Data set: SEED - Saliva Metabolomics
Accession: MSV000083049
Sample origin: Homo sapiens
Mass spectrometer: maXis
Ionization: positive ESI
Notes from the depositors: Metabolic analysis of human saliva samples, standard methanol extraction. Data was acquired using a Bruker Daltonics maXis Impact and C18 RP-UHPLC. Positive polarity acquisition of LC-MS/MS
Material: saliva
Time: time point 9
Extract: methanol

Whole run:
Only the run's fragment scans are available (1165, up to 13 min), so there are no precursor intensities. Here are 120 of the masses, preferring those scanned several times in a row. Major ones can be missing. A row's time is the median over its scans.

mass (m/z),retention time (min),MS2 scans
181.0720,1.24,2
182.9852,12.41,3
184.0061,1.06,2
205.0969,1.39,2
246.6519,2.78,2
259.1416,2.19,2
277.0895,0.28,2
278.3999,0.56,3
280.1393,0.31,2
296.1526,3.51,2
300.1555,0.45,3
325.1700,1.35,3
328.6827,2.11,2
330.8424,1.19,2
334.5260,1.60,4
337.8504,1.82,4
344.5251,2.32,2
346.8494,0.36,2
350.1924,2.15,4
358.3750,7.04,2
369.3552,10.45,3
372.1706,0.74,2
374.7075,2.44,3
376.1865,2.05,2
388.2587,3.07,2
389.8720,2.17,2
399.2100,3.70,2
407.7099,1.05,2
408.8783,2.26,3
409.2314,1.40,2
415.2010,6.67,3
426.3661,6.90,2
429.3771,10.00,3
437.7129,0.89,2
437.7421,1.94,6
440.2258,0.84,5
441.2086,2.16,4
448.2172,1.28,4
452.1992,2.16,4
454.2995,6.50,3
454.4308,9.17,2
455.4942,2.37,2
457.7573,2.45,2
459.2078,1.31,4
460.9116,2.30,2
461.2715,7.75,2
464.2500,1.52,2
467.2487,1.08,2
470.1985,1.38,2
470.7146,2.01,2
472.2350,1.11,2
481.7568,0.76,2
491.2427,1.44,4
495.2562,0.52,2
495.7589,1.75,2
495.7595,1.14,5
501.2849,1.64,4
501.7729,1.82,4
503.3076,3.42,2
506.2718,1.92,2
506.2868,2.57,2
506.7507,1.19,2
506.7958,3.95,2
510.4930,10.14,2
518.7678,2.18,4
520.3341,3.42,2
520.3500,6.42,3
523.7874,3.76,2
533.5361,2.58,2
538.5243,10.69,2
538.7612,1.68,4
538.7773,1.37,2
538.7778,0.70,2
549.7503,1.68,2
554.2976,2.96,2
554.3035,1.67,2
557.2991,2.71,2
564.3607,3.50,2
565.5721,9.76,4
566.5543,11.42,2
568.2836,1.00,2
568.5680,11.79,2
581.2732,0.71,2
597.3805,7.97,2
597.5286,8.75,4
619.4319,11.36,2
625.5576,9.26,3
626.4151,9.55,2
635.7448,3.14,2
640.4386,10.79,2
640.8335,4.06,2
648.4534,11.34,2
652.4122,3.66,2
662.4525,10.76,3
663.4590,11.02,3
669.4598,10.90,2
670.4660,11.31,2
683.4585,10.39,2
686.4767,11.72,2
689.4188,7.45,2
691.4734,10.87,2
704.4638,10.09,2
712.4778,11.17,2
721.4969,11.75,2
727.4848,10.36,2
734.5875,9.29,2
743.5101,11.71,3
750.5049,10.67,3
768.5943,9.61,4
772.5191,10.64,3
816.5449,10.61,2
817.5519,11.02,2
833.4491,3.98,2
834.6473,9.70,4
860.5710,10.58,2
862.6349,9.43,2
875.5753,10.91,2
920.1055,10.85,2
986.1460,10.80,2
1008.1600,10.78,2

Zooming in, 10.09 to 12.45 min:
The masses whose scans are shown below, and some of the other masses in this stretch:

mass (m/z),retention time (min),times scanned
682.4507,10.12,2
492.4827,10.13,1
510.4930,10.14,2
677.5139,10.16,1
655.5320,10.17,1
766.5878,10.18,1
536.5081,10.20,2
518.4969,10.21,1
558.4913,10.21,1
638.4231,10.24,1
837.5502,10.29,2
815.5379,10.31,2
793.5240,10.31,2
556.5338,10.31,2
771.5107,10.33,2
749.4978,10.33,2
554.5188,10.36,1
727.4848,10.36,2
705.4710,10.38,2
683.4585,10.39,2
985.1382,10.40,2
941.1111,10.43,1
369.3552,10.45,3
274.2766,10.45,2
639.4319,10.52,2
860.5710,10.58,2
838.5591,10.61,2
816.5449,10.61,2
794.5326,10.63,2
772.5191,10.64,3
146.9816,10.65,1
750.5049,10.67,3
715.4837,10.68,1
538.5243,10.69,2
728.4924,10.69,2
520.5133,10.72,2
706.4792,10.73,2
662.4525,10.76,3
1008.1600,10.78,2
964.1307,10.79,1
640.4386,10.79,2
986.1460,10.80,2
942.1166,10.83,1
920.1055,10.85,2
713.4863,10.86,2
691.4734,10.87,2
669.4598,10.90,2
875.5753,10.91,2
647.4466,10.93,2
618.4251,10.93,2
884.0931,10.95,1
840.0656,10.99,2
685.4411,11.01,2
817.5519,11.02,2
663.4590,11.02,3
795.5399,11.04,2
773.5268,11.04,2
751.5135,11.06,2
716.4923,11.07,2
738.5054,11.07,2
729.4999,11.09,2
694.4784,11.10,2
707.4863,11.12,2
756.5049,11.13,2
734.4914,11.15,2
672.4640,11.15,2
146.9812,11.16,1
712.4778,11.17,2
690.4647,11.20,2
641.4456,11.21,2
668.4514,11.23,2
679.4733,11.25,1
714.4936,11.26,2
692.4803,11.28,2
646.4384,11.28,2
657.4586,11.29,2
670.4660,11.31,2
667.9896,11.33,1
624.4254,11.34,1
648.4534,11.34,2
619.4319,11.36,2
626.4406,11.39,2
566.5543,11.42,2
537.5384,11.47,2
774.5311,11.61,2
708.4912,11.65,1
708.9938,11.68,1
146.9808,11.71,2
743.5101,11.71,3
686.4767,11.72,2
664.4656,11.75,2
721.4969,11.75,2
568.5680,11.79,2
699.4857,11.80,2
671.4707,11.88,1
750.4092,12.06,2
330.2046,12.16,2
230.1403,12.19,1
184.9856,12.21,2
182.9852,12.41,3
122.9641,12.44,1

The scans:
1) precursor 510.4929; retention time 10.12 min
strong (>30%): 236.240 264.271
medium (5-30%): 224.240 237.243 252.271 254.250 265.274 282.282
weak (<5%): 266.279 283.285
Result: Tentatively the lipid Cer 32:1;O2 (C32H63NO3, [M+H]+). Confidence 0.60.
Peaks:
282.282: C18H36NO+
264.271: C18H34N+
254.250: C16H32NO+
252.271: C17H34N+
236.240: C16H30N+
224.240: C15H30N+

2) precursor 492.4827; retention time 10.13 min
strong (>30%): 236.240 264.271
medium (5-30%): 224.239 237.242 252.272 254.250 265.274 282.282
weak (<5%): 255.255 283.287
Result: Elutes with scan 1, and together they fit one molecule, C32H63NO3, as [M+H]+ there and [M+H-H2O]+ here. Tentatively the lipid Cer 32:1;O2 (C32H63NO3, [M+H-H2O]+). Confidence 0.60.
Peaks:
282.282: C18H36NO+
264.271: C18H34N+
254.250: C16H32NO+
236.240: C16H30N+
224.239: C15H30N+

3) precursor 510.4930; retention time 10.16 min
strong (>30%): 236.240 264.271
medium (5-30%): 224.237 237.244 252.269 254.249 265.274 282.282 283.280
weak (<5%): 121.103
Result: Tentatively the lipid Cer 32:1;O2 (C32H63NO3, [M+H]+). Confidence 0.59.
Peaks:
282.282: C18H36NO+
264.271: C18H34N+
254.249: C16H32NO+
252.269: C17H34N+
236.240: C16H30N+
224.237: C15H30N+
121.103: C9H13+

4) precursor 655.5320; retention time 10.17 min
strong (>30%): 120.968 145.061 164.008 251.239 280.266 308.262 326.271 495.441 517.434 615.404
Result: Tentative composition C37H71N2O7+. Confidence 0.52.
Peaks:
495.441: C31H59O4+
326.271: C19H36NO3+
308.262: C19H34NO2+
280.266: C18H34NO+
251.239: C17H31O+
145.061: C5H9N2O3+
Candidates for C37H70N2O7 [M+H]+, with the chance of each:
CC(C)CCCCCCCCCCCC(=O)OC(CCCCCCCCCCCC(C)C)CC(=O)NCC(=O)NC(CO)C(=O)O, p=39%
not listed, p=61%

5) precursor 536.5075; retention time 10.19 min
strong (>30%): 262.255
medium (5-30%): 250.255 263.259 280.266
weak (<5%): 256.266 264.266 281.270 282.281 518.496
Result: Tentatively the lipid Cer 34:2;O2 (C34H65NO3, [M+H]+). Confidence 0.54.
Peaks:
280.266: C18H34NO+
262.255: C18H32N+
250.255: C17H32N+

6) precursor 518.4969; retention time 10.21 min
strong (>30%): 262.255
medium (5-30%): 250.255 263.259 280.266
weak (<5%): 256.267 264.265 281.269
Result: Appears at about the same time as scan 5, and together they fit one molecule, C34H65NO3, as [M+H]+ there and [M+H-H2O]+ here. So this ion is probably C34H64NO2+.
Peaks:
280.266: C18H34NO+
262.255: C18H32N+
250.255: C17H32N+

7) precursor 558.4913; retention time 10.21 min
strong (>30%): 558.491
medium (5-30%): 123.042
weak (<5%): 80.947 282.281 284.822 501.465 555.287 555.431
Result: Elutes with scan 5, and together they fit one molecule, C34H65NO3, as [M+H]+ there and [M+Na]+ here. Lipid Cer 34:2;O2 (C34H65NO3, [M+Na]+); chains and positions are not fixed. This ion alone may not settle the call. Confidence 0.90.
Peaks:
558.491: C34H65NNaO3+ (precursor)
282.281: C18H36NO+
123.042: C5H8NaO2+

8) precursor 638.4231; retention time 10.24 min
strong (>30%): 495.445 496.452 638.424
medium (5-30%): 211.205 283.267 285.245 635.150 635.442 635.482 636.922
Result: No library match. Candidate ion formulas, none certain: C35H61NO7P+ 0.14.

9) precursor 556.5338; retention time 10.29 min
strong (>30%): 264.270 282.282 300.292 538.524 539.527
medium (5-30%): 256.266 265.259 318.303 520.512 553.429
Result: Composition C34H70NO4+; not identified further. Confidence 1.00. Likely class: Sphingolipids.
Peaks:
538.524: C34H68NO3+ (loss of H2O)
520.512: C34H66NO2+ (loss of 2 H2O)
318.303: C18H40NO3+
300.292: C18H38NO2+
282.282: C18H36NO+
264.270: C18H34N+
256.266: C16H34NO+

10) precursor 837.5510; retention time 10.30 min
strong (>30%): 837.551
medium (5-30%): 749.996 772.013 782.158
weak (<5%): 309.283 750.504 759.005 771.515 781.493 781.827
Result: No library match. No formula scored well. Precursor loses C4H8 to 781.493.

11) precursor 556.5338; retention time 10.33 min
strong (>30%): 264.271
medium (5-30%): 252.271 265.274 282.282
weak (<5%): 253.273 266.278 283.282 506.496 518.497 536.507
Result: Tentatively the lipid Cer 34:0;O3 (C34H69NO4, [M+H]+). Confidence 0.58.
Peaks:
282.282: C18H36NO+
264.271: C18H34N+
252.271: C17H34N+

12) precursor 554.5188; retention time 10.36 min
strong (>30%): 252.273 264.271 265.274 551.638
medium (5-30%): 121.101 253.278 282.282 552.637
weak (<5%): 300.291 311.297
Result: Tentatively the lipid Cer 34:1;O3 (C34H67NO4, [M+H]+). Much of the strong signal is not assigned to this ion.

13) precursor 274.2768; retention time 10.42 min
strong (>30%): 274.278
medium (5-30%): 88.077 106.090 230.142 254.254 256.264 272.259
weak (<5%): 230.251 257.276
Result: Ion C16H36NO2+, likely [M+H]+ of C16H35NO2; structure open.

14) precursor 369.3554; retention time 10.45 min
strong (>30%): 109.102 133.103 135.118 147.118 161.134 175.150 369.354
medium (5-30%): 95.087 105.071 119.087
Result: Tentative composition C27H45+. Possibly formed in the source. Confidence 0.61.
Peaks:
369.354: C27H45+ (precursor)
175.150: C13H19+
161.134: C12H17+
147.118: C11H15+
135.118: C10H15+
133.103: C10H13+
119.087: C9H11+
109.102: C8H13+
105.071: C8H9+
95.087: C7H11+

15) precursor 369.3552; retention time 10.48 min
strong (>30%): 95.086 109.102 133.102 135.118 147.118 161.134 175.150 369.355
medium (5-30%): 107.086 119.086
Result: Tentative composition C27H45+. Possibly formed in the source. Confidence 0.60.
Peaks:
369.355: C27H45+ (precursor)
175.150: C13H19+
161.134: C12H17+
147.118: C11H15+
135.118: C10H15+
133.102: C10H13+
119.086: C9H11+
109.102: C8H13+
107.086: C8H11+
95.086: C7H11+

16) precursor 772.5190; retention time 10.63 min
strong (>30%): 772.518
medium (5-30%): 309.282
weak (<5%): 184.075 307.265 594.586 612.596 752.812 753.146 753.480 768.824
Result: Tentative composition C41H75NO10P+. This scan alone may not settle the call.

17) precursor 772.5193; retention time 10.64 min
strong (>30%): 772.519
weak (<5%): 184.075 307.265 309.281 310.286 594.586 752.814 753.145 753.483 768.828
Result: Tentative composition C41H75NO10P+. This scan alone may not settle the call.

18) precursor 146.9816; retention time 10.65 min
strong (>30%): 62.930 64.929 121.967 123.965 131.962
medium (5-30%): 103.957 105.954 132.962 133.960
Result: Likely inorganic or metal-containing ion. Confidence 0.80.

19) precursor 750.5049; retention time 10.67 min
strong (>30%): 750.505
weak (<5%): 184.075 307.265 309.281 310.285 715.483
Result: PC 34:6, C42H72NO8P, [M+H]+; phosphatidylcholine by its class-specific fragments.
Peaks:
750.505: C42H73NO8P+ (precursor)
309.281: C20H37O2+
307.265: C20H35O2+

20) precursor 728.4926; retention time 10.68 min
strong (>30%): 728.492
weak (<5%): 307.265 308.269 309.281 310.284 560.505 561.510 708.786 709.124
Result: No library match. Candidate ion formulas, none certain: C39H70NO11+ 0.10.

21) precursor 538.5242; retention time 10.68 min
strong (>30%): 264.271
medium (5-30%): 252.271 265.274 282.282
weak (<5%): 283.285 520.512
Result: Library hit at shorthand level: Cer 18:1;O2/16:0 | C34H67NO3 | [M+H]+. Compound class: ceramide.
Peaks:
520.512: C34H66NO2+ (loss of H2O)
282.282: C18H36NO+
264.271: C18H34N+
252.271: C17H34N+

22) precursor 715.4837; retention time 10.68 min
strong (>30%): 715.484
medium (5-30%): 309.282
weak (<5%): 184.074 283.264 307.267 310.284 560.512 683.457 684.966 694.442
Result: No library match. Candidate ion formulas, none certain: C39H73O7P2+ 0.10. Precursor loses CH4O to 683.457.

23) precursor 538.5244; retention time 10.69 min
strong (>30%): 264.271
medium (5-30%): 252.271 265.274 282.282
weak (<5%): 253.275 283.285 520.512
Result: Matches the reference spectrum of Cer 18:1;O2/16:0: C34H67NO3, ion [M+H]+. (ceramide).
Peaks:
520.512: C34H66NO2+ (loss of H2O)
282.282: C18H36NO+
264.271: C18H34N+
252.271: C17H34N+

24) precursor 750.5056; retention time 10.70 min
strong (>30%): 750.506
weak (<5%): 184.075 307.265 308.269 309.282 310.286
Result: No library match. Candidate ion formulas, none certain: C42H73NO8P+ 0.19.

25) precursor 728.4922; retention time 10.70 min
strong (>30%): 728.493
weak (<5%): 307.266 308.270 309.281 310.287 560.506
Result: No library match. Candidate ion formulas, none certain: C39H70NO11+ 0.08.

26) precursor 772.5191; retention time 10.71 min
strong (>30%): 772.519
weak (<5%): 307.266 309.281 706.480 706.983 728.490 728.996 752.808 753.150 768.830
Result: Tentatively the lipid PS 35:3 (C41H74NO10P, [M+H]+). This scan alone may not settle the call. Confidence 0.64.
Peaks:
772.519: C41H75NO10P+ (precursor)
728.490: C39H71NO9P+ (loss of C2H4O)
706.480: C40H69NO7P+
309.281: C20H37O2+
307.266: C20H35O2+

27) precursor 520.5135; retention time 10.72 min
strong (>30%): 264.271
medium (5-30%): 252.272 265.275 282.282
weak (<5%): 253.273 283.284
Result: Comes out with scan 21, and the two masses fit one molecule, C34H67NO3, as [M+H]+ there and [M+H-H2O]+ here. C34H67NO3, seen as [M+H-H2O]+: Cer 18:1;O2/16:0. Class: ceramide.
Peaks:
282.282: C18H36NO+
264.271: C18H34N+
252.272: C17H34N+

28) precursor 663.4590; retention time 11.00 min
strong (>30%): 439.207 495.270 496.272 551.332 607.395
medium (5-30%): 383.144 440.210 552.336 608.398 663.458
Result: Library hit: Tris(2,4-di-tert-butylphenyl)phosphate; C42H63O4P; [M+H]+; CC(C)(C)c1ccc(OP(=O)(Oc2ccc(C(C)(C)C)cc2C(C)(C)C)Oc2ccc(C(C)(C)C)cc2C(C)(C)C)c(C(C)(C)C)c1. (Organic acids and derivatives / Organic phosphoric acids and derivatives).
Peaks:
663.458: C42H64O4P+ (precursor)
607.395: C38H56O4P+ (loss of C4H8)
551.332: C34H48O4P+
495.270: C30H40O4P+
439.207: C26H32O4P+
383.144: C22H24O4P+

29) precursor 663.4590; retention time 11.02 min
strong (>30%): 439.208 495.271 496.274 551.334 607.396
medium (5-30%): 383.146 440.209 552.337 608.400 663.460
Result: Neutral formula C42H63O4P ([M+H]+); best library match Tris(2,4-di-tert-butylphenyl)phosphate, SMILES CC(C)(C)c1ccc(OP(=O)(Oc2ccc(C(C)(C)C)cc2C(C)(C)C)Oc2ccc(C(C)(C)C)cc2C(C)(C)C)c(C(C)(C)C)c1. Compound class: Organic acids and derivatives > Organic phosphoric acids and derivatives.
Peaks:
663.460: C42H64O4P+ (precursor)
607.396: C38H56O4P+ (loss of C4H8)
551.334: C34H48O4P+
495.271: C30H40O4P+
439.208: C26H32O4P+
383.146: C22H24O4P+

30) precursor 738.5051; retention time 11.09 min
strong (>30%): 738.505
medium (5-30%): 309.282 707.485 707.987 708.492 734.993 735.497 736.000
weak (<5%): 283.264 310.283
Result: Tentative composition C39H74NNaO8P+. This ion alone may not settle the call.

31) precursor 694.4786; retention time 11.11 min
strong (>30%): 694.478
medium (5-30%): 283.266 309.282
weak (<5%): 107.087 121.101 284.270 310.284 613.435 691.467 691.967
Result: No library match. Candidate ion formulas, none certain: C39H69NO7P+ 0.08. Low-mass fragments fit 107.087 C8H11+.

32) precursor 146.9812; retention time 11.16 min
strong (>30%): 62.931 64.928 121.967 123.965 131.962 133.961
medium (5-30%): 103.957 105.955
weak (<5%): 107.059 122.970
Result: Likely inorganic or metal-containing ion. Confidence 0.80.

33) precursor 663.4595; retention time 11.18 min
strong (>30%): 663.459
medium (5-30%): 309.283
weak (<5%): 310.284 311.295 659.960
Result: Tentative composition C42H64O4P+. This scan alone may not settle the call.

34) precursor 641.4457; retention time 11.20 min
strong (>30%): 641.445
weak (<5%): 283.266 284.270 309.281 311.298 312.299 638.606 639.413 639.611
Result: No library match. Candidate ion formulas, none certain: C32H65O12+ 0.09.

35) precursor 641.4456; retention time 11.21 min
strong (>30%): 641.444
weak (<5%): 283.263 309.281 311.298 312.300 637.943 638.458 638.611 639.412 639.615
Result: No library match. Candidate ion formulas, none certain: C39H61O7+ 0.12; C32H65O12+ 0.08.

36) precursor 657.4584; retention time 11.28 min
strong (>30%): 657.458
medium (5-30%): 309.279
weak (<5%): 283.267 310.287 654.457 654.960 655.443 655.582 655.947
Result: Tentative composition C34H66NaO10+.

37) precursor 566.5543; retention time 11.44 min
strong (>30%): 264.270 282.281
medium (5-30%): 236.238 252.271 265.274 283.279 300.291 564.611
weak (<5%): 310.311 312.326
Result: [M+H]+ of Cer 18:1;O2/18:0, C36H71NO3 (rule-based lipid annotation). Double-bond positions are not determined.
Peaks:
312.326: C20H42NO+
310.311: C20H40NO+
300.291: C18H38NO2+
282.281: C18H36NO+
264.270: C18H34N+
252.271: C17H34N+
236.238: C16H30N+

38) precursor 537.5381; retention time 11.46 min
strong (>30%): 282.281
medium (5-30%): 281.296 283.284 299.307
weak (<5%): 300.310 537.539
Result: Tentatively N-[2-(hexadecanoylamino)ethyl]hexadecanamide, CCCCCCCCCCCCCCCC(=O)NCCNC(=O)CCCCCCCCCCCCCCC or a related isomer (C34H68N2O2, [M+H]+). Confidence 0.68. Likely class: Fatty Acyls.
Peaks:
537.539: C34H69N2O2+ (precursor)
299.307: C18H39N2O+
282.281: C18H36NO+
281.296: C18H37N2+

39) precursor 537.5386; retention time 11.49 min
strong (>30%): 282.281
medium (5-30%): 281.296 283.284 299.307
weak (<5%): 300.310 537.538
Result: Tentatively N-[2-(hexadecanoylamino)ethyl]hexadecanamide, CCCCCCCCCCCCCCCC(=O)NCCNC(=O)CCCCCCCCCCCCCCC or a related isomer (C34H68N2O2, [M+H]+). Confidence 0.68. Likely class: Fatty Acyls.
Peaks:
537.538: C34H69N2O2+ (precursor)
299.307: C18H39N2O+
282.281: C18H36NO+
281.296: C18H37N2+

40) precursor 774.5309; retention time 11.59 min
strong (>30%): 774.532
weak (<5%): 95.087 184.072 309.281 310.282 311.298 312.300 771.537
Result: Tentative composition C41H77NO10P+. Confidence 0.61.
Peaks:
774.532: C41H77NO10P+ (precursor)
311.298: C20H39O2+
309.281: C20H37O2+
184.072: C5H15NO4P+
95.087: C7H11+

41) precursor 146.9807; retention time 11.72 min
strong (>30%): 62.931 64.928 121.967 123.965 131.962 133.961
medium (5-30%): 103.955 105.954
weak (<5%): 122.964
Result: Likely inorganic or metal-containing ion. Confidence 0.80.

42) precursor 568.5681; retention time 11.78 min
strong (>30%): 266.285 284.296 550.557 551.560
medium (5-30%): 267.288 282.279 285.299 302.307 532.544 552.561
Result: Tentative: Cer 36:0;O2 (C36H73NO3, [M+H]+). (ceramide).
Peaks:
550.557: C36H72NO2+ (loss of H2O)
532.544: C36H70NO+ (loss of 2 H2O)
302.307: C18H40NO2+
284.296: C18H38NO+
266.285: C18H36N+

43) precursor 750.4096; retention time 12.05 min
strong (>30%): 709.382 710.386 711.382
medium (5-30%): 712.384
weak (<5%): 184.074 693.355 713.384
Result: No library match. Candidate ion formulas, none certain: C39H60NO13+ 0.11.

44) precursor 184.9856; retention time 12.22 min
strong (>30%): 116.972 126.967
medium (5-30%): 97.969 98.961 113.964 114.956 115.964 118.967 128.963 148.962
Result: Likely inorganic or metal-containing ion. Confidence 0.80.

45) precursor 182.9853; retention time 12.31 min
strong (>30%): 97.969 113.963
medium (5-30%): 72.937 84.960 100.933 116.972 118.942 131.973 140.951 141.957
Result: Likely inorganic or metal-containing ion. Confidence 0.80.

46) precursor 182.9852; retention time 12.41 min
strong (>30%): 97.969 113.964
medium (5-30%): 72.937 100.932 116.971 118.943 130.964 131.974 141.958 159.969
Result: Likely inorganic or metal-containing ion. Confidence 0.80.

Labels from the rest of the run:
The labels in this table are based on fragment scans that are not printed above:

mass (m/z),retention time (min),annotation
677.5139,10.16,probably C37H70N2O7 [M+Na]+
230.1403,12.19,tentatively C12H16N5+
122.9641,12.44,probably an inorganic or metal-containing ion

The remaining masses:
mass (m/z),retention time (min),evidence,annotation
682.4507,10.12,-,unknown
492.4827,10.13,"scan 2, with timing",probably [M+H-H2O]+ of the molecule that gives 510.4930 (tentatively Cer 32:1;O2)
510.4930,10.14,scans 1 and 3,"tentatively Cer 32:1;O2, C32H63NO3 [M+H]+"
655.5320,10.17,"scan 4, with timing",probably [M+H]+ of the molecule that gives 677.5139 (C37H70N2O7)
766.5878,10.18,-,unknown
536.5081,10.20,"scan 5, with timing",probably [M+H]+ of the molecule that gives 558.4913 (likely Cer 34:2;O2)
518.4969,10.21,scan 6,probably C34H65NO3 [M+H-H2O]+
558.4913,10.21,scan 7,"likely Cer 34:2;O2, C34H65NO3 [M+Na]+"
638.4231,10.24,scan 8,unknown
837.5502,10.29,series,"likely an ethoxylated polymer, in a series with steps of C2H4O"
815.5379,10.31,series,"likely an ethoxylated polymer, in a series with steps of C2H4O"
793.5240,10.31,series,"likely an ethoxylated polymer, in a series with steps of C2H4O"
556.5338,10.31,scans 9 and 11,"tentatively Cer 34:0;O3, C34H69NO4 [M+H]+"
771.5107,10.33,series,"likely an ethoxylated polymer, in a series with steps of C2H4O"
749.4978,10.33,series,"likely an ethoxylated polymer, in a series with steps of C2H4O"
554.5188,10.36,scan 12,"tentatively Cer 34:1;O3, C34H67NO4 [M+H]+ (the spectrum may be mixed)"
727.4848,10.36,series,"likely an ethoxylated polymer, in a series with steps of C2H4O"
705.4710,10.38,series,"likely an ethoxylated polymer, in a series with steps of C2H4O"
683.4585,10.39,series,"likely an ethoxylated polymer, in a series with steps of C2H4O"
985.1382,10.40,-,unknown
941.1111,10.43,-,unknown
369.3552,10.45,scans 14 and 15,tentatively C27H45+
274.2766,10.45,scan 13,probably C16H35NO2 [M+H]+
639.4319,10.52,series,"likely an ethoxylated polymer, in a series with steps of C2H4O"
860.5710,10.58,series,"likely an ethoxylated polymer, in a series with steps of C2H4O"
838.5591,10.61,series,"likely an ethoxylated polymer, in a series with steps of C2H4O"
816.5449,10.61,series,"likely an ethoxylated polymer, in a series with steps of C2H4O"
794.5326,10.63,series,"likely an ethoxylated polymer, in a series with steps of C2H4O"
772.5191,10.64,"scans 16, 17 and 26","tentatively PS 35:3, C41H74NO10P [M+H]+, though it lies in a PEG-type series"
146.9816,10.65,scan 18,probably an inorganic or metal-containing ion
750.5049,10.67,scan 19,"PC 34:6, C42H72NO8P [M+H]+, though it lies in a PEG-type series"
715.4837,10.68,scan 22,unknown
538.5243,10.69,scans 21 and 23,"putatively Cer 18:1;O2/16:0, C34H67NO3 [M+H]+"
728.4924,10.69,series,"likely an ethoxylated polymer, in a series with steps of C2H4O"
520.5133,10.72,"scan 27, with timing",probably [M+H-H2O]+ of the molecule that gives 538.5243 (putatively Cer 18:1;O2/16:0)
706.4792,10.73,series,"likely an ethoxylated polymer, in a series with steps of C2H4O"
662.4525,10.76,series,"likely an ethoxylated polymer, in a series with steps of C2H4O"
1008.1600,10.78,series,"likely an ethoxylated polymer, in a series with steps of C2H4O"
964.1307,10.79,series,"likely an ethoxylated polymer, in a series with steps of C2H4O"
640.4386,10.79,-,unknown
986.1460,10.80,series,"likely an ethoxylated polymer, in a series with steps of C2H4O"
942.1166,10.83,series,"likely an ethoxylated polymer, in a series with steps of C2H4O"
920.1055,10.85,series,"likely an ethoxylated polymer, in a series with steps of C2H4O"
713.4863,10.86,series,"likely an ethoxylated polymer, in a series with steps of C2H4O"
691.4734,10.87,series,"likely an ethoxylated polymer, in a series with steps of C2H4O"
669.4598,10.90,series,"likely an ethoxylated polymer, in a series with steps of C2H4O"
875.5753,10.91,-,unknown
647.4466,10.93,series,"likely an ethoxylated polymer, in a series with steps of C2H4O"
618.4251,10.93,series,"likely an ethoxylated polymer, in a series with steps of C2H4O"
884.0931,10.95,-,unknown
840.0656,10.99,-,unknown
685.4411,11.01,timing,"probably [M+Na]+ of the molecule that gives 663.4590 (putatively Tris(2,4-di-tert-butylphenyl)phosphate), usually a lab contaminant"
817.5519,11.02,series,"likely an ethoxylated polymer, in a series with steps of C2H4O"
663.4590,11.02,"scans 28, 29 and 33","putatively Tris(2,4-di-tert-butylphenyl)phosphate, C42H63O4P [M+H]+, usually a lab contaminant"
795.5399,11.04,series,"likely an ethoxylated polymer, in a series with steps of C2H4O"
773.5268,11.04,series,"likely an ethoxylated polymer, in a series with steps of C2H4O"
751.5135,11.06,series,"likely an ethoxylated polymer, in a series with steps of C2H4O"
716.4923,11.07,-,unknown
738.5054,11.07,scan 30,tentatively C39H74NNaO8P+
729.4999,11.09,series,"likely an ethoxylated polymer, in a series with steps of C2H4O"
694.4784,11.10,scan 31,unknown
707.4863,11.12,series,"likely an ethoxylated polymer, in a series with steps of C2H4O"
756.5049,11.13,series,"likely an ethoxylated polymer, in a series with steps of C2H4O"
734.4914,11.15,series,"likely an ethoxylated polymer, in a series with steps of C2H4O"
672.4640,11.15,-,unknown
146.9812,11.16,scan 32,probably an inorganic or metal-containing ion
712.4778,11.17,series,"likely an ethoxylated polymer, in a series with steps of C2H4O"
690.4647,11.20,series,"likely an ethoxylated polymer, in a series with steps of C2H4O"
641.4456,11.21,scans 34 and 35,unknown
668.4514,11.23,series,"likely an ethoxylated polymer, in a series with steps of C2H4O"
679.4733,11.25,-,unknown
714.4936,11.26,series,"likely an ethoxylated polymer, in a series with steps of C2H4O"
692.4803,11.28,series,"likely an ethoxylated polymer, in a series with steps of C2H4O"
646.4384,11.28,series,"likely an ethoxylated polymer, in a series with steps of C2H4O"
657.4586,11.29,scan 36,tentatively C34H66NaO10+
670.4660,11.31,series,"likely an ethoxylated polymer, in a series with steps of C2H4O"
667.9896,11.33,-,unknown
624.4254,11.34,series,"likely an ethoxylated polymer, in a series with steps of C2H4O"
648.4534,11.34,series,"likely an ethoxylated polymer, in a series with steps of C2H4O"
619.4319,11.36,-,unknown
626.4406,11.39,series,"likely an ethoxylated polymer, in a series with steps of C2H4O"
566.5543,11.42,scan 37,"Cer 18:1;O2/18:0, C36H71NO3 [M+H]+"
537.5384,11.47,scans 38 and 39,"tentatively N-[2-(hexadecanoylamino)ethyl]hexadecanamide or an isomer, C34H68N2O2 [M+H]+, usually a lab contaminant"
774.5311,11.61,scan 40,"tentatively C41H77NO10P+, in a PEG-type series, so probably a contaminant"
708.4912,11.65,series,"likely an ethoxylated polymer, in a series with steps of C2H4O"
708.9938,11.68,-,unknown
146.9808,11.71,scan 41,probably an inorganic or metal-containing ion
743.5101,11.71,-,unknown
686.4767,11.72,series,"likely an ethoxylated polymer, in a series with steps of C2H4O"
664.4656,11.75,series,"likely an ethoxylated polymer, in a series with steps of C2H4O"
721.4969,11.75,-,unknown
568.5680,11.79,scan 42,"tentatively Cer 36:0;O2 or an isomer, C36H73NO3 [M+H]+"
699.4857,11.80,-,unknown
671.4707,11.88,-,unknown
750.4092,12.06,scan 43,unknown
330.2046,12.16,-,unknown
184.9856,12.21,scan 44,probably an inorganic or metal-containing ion
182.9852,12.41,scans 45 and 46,probably an inorganic or metal-containing ion

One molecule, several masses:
- At 10.14 min, 2 masses probably come from one molecule, tentatively Cer 32:1;O2 (C32H63NO3): 510.4930 [M+H]+ and 492.4827 [M+H-H2O]+.
- At 10.16 min, 2 masses probably come from one molecule, C37H70N2O7: 677.5139 [M+Na]+ and 655.5320 [M+H]+.
- At 10.21 min, 2 masses probably come from one molecule, likely Cer 34:2;O2 (C34H65NO3): 558.4913 [M+Na]+ and 536.5081 [M+H]+.
- At 10.69 min, 2 masses probably come from one molecule, putatively Cer 18:1;O2/16:0 (C34H67NO3): 538.5243 [M+H]+ and 520.5133 [M+H-H2O]+.
- At 11.02 min, 2 masses probably come from one molecule, putatively Tris(2,4-di-tert-butylphenyl)phosphate (C42H63O4P), usually a lab contaminant: 663.4590 [M+H]+ and 685.4411 [M+Na]+.